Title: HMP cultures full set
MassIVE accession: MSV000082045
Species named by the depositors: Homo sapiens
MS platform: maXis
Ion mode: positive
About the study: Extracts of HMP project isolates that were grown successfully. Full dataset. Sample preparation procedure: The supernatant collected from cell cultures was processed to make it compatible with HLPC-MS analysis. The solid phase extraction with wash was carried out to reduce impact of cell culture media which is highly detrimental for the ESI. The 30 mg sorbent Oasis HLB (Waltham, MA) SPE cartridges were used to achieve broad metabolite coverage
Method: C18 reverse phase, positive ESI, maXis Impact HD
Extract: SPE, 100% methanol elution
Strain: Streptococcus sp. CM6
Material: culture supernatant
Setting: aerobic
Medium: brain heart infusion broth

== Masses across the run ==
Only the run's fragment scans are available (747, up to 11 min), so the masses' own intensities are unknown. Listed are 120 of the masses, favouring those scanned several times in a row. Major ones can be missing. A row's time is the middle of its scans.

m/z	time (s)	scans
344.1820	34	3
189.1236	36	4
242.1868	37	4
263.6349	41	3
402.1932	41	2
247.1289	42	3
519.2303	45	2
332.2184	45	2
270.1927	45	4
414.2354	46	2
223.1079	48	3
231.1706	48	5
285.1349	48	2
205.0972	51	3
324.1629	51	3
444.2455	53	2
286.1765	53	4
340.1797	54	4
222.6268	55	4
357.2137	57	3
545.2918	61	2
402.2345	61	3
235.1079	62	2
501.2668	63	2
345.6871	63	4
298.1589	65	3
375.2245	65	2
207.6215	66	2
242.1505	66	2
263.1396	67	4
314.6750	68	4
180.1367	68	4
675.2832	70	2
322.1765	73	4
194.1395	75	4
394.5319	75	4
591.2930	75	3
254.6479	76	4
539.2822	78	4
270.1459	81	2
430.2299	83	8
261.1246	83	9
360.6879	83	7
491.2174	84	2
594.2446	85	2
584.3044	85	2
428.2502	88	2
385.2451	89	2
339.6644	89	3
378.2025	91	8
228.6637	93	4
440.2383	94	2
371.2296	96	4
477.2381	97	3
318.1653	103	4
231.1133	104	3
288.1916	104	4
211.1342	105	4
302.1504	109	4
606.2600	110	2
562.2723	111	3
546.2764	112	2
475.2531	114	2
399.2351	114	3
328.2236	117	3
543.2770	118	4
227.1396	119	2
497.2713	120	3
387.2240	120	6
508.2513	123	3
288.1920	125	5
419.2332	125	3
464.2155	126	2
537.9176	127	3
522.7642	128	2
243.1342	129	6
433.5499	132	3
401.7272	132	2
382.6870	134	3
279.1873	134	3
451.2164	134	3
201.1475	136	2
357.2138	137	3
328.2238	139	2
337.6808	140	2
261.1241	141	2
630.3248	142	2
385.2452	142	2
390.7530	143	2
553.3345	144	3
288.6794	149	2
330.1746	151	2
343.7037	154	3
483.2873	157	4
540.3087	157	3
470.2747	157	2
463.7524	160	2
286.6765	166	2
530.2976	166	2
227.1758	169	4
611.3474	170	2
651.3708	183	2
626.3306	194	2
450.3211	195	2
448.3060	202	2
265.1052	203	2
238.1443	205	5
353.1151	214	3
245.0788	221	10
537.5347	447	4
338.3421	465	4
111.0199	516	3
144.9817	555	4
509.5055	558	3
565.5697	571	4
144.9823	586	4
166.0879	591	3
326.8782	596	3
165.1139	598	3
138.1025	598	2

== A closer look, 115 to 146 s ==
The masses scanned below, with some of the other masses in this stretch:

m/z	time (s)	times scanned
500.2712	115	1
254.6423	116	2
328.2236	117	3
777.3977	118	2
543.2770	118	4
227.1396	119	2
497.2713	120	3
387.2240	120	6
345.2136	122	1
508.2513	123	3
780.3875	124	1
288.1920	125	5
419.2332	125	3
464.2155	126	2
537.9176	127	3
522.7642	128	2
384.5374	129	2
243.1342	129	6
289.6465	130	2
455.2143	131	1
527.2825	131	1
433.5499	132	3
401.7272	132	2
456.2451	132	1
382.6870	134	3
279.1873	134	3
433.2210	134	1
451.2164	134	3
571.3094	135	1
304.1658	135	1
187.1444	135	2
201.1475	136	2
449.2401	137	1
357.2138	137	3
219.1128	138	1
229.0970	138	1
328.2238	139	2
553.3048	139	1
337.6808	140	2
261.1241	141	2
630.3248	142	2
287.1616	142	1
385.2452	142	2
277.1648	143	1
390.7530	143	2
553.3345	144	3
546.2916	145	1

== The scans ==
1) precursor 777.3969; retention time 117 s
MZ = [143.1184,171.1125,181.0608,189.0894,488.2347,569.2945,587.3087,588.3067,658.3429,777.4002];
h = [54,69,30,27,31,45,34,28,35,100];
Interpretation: Low-mass fragments fit 143.1184 C7H15N2O+. No formula scored well. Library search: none.

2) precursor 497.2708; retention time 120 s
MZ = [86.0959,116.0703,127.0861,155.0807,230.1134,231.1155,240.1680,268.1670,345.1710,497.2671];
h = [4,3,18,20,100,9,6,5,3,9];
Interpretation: Tentatively CCC(C)C(NC(=O)C1CCCN1C(=O)CN)C(=O)N1CCCC1C(=O)NC(CC(N)=O)C(=O)O or a related isomer (C22H36N6O7, [M+H]+).
Peak formulas, by exact mass: 497.2671 = C22H37N6O7+ (precursor) | 230.1134 = C9H16N3O4+ | 155.0807 = C7H11N2O2+ | 127.0861 = C6H11N2O+

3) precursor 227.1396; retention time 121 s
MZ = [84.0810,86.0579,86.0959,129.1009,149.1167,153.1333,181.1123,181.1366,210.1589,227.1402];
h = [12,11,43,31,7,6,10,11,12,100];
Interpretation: Best ion formula, uncertain: C11H19N2O3+. Class: Carboxylic acids and derivatives.
Peak formulas, by exact mass: 227.1402 = C11H19N2O3+ (precursor) | 149.1167 = C7H17O3+ | 129.1009 = C6H13N2O+ | 86.0959 = C5H12N+ | 84.0810 = C5H10N+

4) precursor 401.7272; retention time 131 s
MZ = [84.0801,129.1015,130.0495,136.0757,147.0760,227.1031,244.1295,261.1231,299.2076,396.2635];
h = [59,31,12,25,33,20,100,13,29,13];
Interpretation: Low-mass fragments fit 130.0495 C5H8NO3+, 84.0801 C5H10N+. No formula scored well. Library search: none.

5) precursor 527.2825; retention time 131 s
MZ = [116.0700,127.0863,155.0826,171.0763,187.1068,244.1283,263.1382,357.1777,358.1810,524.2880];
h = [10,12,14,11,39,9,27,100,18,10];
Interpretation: Ion C23H39N6O8+, likely [M+H]+ of C23H38N6O8; structure open. A better scan would help confirm this.
Ranked candidates for C23H38N6O8 [M+H]+: CC(C)CC(NC(=O)CN)C(=O)N1CC(O)CC1C(=O)NCC(=O)N1CCCC1C(=O)NC(C)C(=O)O (in silico), p=0.07 | CCC(C)C(NC(=O)CN)C(=O)N1CC(O)CC1C(=O)NCC(=O)N1CCCC1C(=O)NC(C)C(=O)O (in silico), p=0.04 | not listed, p=0.89
Peak formulas, by exact mass: 263.1382 = C14H19N2O3+ | 244.1283 = C10H18N3O4+ | 187.1068 = C8H15N2O3+ | 171.0763 = C7H11N2O3+ | 127.0863 = C6H11N2O+ | 116.0700 = C5H10NO2+

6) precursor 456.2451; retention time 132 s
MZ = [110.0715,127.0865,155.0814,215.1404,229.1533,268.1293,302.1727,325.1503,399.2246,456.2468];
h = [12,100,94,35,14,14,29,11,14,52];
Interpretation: Ion C20H34N5O7+, likely [M+H]+ of C20H33N5O7; structure open.
Peak formulas, by exact mass: 456.2468 = C20H34N5O7+ (precursor) | 399.2246 = C18H31N4O6+ | 325.1503 = C14H21N4O5+ | 268.1293 = C12H18N3O4+ | 229.1533 = C11H21N2O3+ | 215.1404 = C13H17N3+• | 155.0814 = C7H11N2O2+ | 127.0865 = C6H11N2O+ | 110.0715 = C5H8N3+

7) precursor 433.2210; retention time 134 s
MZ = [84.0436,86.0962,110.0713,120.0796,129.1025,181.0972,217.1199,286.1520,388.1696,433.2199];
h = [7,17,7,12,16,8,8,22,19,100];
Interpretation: Best ion formula, uncertain: C20H29N6O5+.
Peak formulas, by exact mass: 433.2199 = C20H29N6O5+ (precursor) | 217.1199 = C10H13N6+ | 181.0972 = C9H13N2O2+ | 129.1025 = C6H13N2O+ | 110.0713 = C5H8N3+ | 86.0962 = C5H12N+ | 84.0436 = C4H6NO+

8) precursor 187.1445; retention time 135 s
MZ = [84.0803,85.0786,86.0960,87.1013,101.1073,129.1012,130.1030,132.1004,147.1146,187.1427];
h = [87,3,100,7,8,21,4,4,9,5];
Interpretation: Ion C9H19N2O2+, likely [M+H]+ of C9H18N2O2; structure open.
Peak formulas, by exact mass: 187.1427 = C9H19N2O2+ (precursor) | 129.1012 = C6H13N2O+ | 101.1073 = C5H13N2+ | 86.0960 = C5H12N+ | 84.0803 = C5H10N+

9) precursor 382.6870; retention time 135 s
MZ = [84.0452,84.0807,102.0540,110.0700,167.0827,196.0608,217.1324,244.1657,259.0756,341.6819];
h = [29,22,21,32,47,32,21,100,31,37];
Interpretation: Low-mass fragments fit 102.0540 C4H8NO2+, 84.0807 C5H10N+, 84.0452 C4H6NO+. No formula scored well. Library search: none.

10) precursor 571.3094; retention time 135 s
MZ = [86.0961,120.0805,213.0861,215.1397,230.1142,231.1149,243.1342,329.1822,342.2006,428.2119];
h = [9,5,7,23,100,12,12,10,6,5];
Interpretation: Tentatively CCC(C)C(NC(=O)C(N)CCC(=O)O)C(=O)NC(C(=O)N1CCCC1C(=O)NC(CC(N)=O)C(=O)O)C(C)C or a related isomer (C25H42N6O9, [M+H]+).
Ranked candidates for C25H42N6O9 [M+H]+: CCC(C)C(NC(=O)C(N)CCC(=O)O)C(=O)NC(C(=O)N1CCCC1C(=O)NC(CC(N)=O)C(=O)O)C(C)C, p=0.13 | not listed, p=0.87
Peak formulas, by exact mass: 428.2119 = C18H30N5O7+ | 342.2006 = C16H28N3O5+ | 215.1397 = C10H19N2O3+ | 86.0961 = C5H12N+

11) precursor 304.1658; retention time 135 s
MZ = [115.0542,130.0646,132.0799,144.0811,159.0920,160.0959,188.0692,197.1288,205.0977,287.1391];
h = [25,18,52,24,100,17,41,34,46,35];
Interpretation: Tentatively tryptophylvaline, CC(C)C(NC(=O)C(N)Cc1c[nH]c2ccccc12)C(=O)O or a related isomer (C16H21N3O3, [M+H]+).
Peak formulas, by exact mass: 287.1391 = C16H19N2O3+ | 205.0977 = C11H13N2O2+ | 197.1288 = C10H17N2O2+ | 188.0692 = C11H10NO2+ | 159.0920 = C10H11N2+ | 144.0811 = C10H10N+ | 132.0799 = C9H10N+ | 130.0646 = C9H8N+ | 115.0542 = C9H7+

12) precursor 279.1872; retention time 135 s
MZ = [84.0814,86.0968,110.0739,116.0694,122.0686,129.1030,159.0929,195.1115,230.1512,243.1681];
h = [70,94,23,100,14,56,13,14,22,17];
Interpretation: Best ion formula, uncertain: C19H23N2+. A better scan would help confirm this. Some main peaks are unassigned, so the spectrum may be mixed.

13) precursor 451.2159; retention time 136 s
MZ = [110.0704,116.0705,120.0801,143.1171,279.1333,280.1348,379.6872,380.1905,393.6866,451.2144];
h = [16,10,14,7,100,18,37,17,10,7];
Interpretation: Best ion formula, uncertain: C21H31N4O7+. The call may need more than this one scan.
Ranked candidates for C21H30N4O7 [M+H]+: CC(C)CC(NC(=O)CNC(=O)C(CC(=O)O)NC(=O)C(N)Cc1ccccc1)C(=O)O (in silico), p=0.08 | CCC(C)C(NC(=O)CNC(=O)C(CC(=O)O)NC(=O)C(N)Cc1ccccc1)C(=O)O (in silico), p=0.03 | not listed, p=0.89
Peak formulas, by exact mass: 451.2144 = C21H31N4O7+ (precursor) | 380.1905 = C19H28N2O6+• | 279.1333 = C14H19N2O4+ | 143.1171 = C7H15N2O+ | 116.0705 = C5H10NO2+ | 110.0704 = C5H8N3+

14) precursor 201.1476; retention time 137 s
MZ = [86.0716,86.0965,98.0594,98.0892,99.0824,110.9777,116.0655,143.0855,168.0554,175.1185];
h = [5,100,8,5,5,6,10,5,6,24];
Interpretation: No formula scored well. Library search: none.

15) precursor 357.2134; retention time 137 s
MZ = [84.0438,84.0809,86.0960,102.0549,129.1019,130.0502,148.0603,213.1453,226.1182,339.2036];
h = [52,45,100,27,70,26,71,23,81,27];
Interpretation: Ion C16H29N4O5+, likely [M+H]+ of C16H28N4O5; structure open.
Peak formulas, by exact mass: 339.2036 = C16H27N4O4+ | 226.1182 = C10H16N3O3+ | 148.0603 = C5H10NO4+ | 130.0502 = C5H8NO3+ | 129.1019 = C6H13N2O+ | 102.0549 = C4H8NO2+ | 86.0960 = C5H12N+ | 84.0809 = C5H10N+ | 84.0438 = C4H6NO+

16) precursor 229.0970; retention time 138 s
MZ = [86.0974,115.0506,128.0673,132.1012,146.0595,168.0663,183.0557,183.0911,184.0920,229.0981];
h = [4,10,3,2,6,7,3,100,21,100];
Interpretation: [M+H]+ of C13H12N2O2, probably CC1=NC(C(=O)O)Cc2c1[nH]c1ccccc21.
Ranked candidates for C13H12N2O2 [M+H]+: CC1=NC(C(=O)O)Cc2c1[nH]c1ccccc21, p=0.71 | not listed, p=0.29
Peak formulas, by exact mass: 229.0981 = C13H13N2O2+ (precursor) | 183.0911 = C12H11N2+ | 146.0595 = C9H8NO+ | 115.0506 = C4H7N2O2+

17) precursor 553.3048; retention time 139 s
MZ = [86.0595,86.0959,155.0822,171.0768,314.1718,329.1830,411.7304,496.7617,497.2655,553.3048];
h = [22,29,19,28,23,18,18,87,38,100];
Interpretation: Low-mass fragments fit 86.0959 C5H12N+, 86.0595 C4H8NO+. No formula scored well. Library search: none.

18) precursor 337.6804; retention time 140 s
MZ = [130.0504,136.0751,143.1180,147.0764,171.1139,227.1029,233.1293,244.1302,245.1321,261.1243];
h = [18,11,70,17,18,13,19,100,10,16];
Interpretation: No formula scored well. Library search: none.

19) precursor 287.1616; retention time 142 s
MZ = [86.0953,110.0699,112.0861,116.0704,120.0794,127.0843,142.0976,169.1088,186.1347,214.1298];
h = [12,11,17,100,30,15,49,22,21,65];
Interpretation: Low-mass fragments fit 116.0704 C5H10NO2+, 86.0953 C5H12N+. No formula scored well. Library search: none.

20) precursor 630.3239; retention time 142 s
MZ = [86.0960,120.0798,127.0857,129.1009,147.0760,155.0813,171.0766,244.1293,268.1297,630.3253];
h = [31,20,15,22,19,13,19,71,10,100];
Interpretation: Best ion formula, uncertain: C30H44N7O8+.
Ranked candidates for C30H43N7O8 [M+H]+: NCCCCC(NC(=O)C1CCC(=O)N1)C(=O)NC(Cc1ccccc1)C(=O)N1CCCC1C(=O)NC(CCC(N)=O)C(=O)O (in silico), p=0.10 | not listed, p=0.90
Peak formulas, by exact mass: 630.3253 = C30H44N7O8+ (precursor) | 171.0766 = C7H11N2O3+ | 155.0813 = C7H11N2O2+ | 147.0760 = C5H11N2O3+ | 129.1009 = C6H13N2O+ | 127.0857 = C6H11N2O+ | 86.0960 = C5H12N+

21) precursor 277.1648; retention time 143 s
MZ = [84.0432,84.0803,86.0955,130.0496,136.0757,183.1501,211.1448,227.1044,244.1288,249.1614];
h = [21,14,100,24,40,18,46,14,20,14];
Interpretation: Low-mass fragments fit 86.0955 C5H12N+, 84.0803 C5H10N+. No formula scored well. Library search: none.

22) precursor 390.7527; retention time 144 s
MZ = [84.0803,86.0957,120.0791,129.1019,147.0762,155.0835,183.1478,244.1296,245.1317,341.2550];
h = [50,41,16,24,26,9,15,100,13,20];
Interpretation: Low-mass fragments fit 86.0957 C5H12N+, 84.0803 C5H10N+. No formula scored well. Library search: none.

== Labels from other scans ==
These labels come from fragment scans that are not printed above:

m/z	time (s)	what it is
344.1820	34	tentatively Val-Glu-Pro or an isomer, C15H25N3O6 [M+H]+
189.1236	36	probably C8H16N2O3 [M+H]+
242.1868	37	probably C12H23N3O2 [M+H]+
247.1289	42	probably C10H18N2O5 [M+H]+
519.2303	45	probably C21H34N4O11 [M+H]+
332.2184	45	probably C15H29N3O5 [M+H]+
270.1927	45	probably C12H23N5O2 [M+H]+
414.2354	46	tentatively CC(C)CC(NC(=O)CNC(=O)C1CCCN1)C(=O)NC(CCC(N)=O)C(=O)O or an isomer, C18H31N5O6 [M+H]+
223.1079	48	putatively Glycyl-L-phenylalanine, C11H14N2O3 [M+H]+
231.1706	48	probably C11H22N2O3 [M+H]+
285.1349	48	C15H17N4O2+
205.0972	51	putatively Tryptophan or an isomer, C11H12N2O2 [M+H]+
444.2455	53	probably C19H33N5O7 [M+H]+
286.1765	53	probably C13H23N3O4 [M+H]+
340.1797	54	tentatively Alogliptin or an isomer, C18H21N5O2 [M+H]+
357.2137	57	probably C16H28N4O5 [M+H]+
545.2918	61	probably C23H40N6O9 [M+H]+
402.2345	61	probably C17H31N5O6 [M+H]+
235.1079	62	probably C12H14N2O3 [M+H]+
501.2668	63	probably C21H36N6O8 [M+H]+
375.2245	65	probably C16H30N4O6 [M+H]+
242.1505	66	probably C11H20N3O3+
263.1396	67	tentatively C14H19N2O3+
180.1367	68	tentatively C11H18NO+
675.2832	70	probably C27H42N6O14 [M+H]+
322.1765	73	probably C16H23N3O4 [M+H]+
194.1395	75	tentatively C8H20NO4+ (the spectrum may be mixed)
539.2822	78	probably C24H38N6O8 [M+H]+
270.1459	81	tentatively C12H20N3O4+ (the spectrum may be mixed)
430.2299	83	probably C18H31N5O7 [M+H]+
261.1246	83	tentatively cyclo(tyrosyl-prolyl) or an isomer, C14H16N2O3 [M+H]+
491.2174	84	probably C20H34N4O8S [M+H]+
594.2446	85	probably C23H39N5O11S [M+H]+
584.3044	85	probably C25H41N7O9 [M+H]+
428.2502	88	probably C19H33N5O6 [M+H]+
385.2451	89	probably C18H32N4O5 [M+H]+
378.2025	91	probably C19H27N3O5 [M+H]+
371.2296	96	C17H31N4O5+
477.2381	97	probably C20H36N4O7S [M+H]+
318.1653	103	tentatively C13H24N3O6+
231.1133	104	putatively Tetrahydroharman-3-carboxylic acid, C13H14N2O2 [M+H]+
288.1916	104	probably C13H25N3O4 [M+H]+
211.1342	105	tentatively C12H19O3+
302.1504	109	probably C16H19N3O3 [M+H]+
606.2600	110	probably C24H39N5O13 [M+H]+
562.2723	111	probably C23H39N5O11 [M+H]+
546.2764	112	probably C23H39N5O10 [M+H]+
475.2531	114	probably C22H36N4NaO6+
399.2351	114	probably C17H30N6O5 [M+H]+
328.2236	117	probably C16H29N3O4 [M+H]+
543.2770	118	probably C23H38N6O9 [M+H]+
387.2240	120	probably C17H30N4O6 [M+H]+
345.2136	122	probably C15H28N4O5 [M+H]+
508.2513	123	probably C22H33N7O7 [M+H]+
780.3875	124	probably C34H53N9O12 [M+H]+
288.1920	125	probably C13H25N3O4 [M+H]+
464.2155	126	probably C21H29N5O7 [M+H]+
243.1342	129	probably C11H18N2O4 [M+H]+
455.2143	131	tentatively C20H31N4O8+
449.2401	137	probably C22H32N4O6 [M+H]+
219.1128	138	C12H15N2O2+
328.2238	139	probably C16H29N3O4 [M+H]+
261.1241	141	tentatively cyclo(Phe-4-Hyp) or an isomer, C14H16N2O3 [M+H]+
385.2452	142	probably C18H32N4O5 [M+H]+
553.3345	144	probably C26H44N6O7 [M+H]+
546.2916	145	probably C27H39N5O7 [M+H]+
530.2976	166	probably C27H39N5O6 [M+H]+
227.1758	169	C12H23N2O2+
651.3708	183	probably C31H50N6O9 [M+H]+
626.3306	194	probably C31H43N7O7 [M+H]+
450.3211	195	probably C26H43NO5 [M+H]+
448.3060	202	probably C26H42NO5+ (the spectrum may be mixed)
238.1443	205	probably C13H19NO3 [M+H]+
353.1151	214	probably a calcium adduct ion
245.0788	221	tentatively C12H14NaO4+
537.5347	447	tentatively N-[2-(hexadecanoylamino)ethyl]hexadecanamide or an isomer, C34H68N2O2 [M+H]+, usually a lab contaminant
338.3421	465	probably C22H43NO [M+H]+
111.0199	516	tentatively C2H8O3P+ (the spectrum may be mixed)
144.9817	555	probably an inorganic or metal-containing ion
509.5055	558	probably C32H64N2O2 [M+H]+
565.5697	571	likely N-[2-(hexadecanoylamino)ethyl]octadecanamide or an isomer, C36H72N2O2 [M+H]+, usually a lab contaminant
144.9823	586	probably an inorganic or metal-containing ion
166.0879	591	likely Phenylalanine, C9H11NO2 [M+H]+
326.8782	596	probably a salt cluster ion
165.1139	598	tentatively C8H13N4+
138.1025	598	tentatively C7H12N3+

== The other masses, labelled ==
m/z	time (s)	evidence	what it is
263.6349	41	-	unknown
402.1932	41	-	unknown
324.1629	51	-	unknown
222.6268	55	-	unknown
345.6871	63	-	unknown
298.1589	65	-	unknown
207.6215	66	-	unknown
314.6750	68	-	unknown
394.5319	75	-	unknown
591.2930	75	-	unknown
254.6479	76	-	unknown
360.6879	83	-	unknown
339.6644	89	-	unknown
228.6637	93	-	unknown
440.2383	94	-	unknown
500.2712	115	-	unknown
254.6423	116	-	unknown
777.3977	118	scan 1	unknown
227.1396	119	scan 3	tentatively C11H19N2O3+
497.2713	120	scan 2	tentatively CCC(C)C(NC(=O)C1CCCN1C(=O)CN)C(=O)N1CCCC1C(=O)NC(CC(N)=O)C(=O)O or an isomer, C22H36N6O7 [M+H]+
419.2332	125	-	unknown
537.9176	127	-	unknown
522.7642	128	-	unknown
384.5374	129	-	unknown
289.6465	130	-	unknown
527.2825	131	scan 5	probably C23H38N6O8 [M+H]+
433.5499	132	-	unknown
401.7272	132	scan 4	unknown
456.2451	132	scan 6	probably C20H33N5O7 [M+H]+
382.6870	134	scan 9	unknown
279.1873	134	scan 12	tentatively C19H23N2+ (the spectrum may be mixed)
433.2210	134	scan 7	tentatively C20H29N6O5+
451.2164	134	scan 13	tentatively C21H31N4O7+
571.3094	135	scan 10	tentatively CCC(C)C(NC(=O)C(N)CCC(=O)O)C(=O)NC(C(=O)N1CCCC1C(=O)NC(CC(N)=O)C(=O)O)C(C)C or an isomer, C25H42N6O9 [M+H]+
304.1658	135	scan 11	tentatively tryptophylvaline or an isomer, C16H21N3O3 [M+H]+
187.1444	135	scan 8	probably C9H18N2O2 [M+H]+
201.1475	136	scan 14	unknown
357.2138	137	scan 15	probably C16H28N4O5 [M+H]+
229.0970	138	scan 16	likely CC1=NC(C(=O)O)Cc2c1[nH]c1ccccc21, C13H12N2O2 [M+H]+
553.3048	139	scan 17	unknown
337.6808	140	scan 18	unknown
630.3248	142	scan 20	tentatively C30H44N7O8+
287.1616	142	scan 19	unknown
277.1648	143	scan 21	unknown
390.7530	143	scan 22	unknown
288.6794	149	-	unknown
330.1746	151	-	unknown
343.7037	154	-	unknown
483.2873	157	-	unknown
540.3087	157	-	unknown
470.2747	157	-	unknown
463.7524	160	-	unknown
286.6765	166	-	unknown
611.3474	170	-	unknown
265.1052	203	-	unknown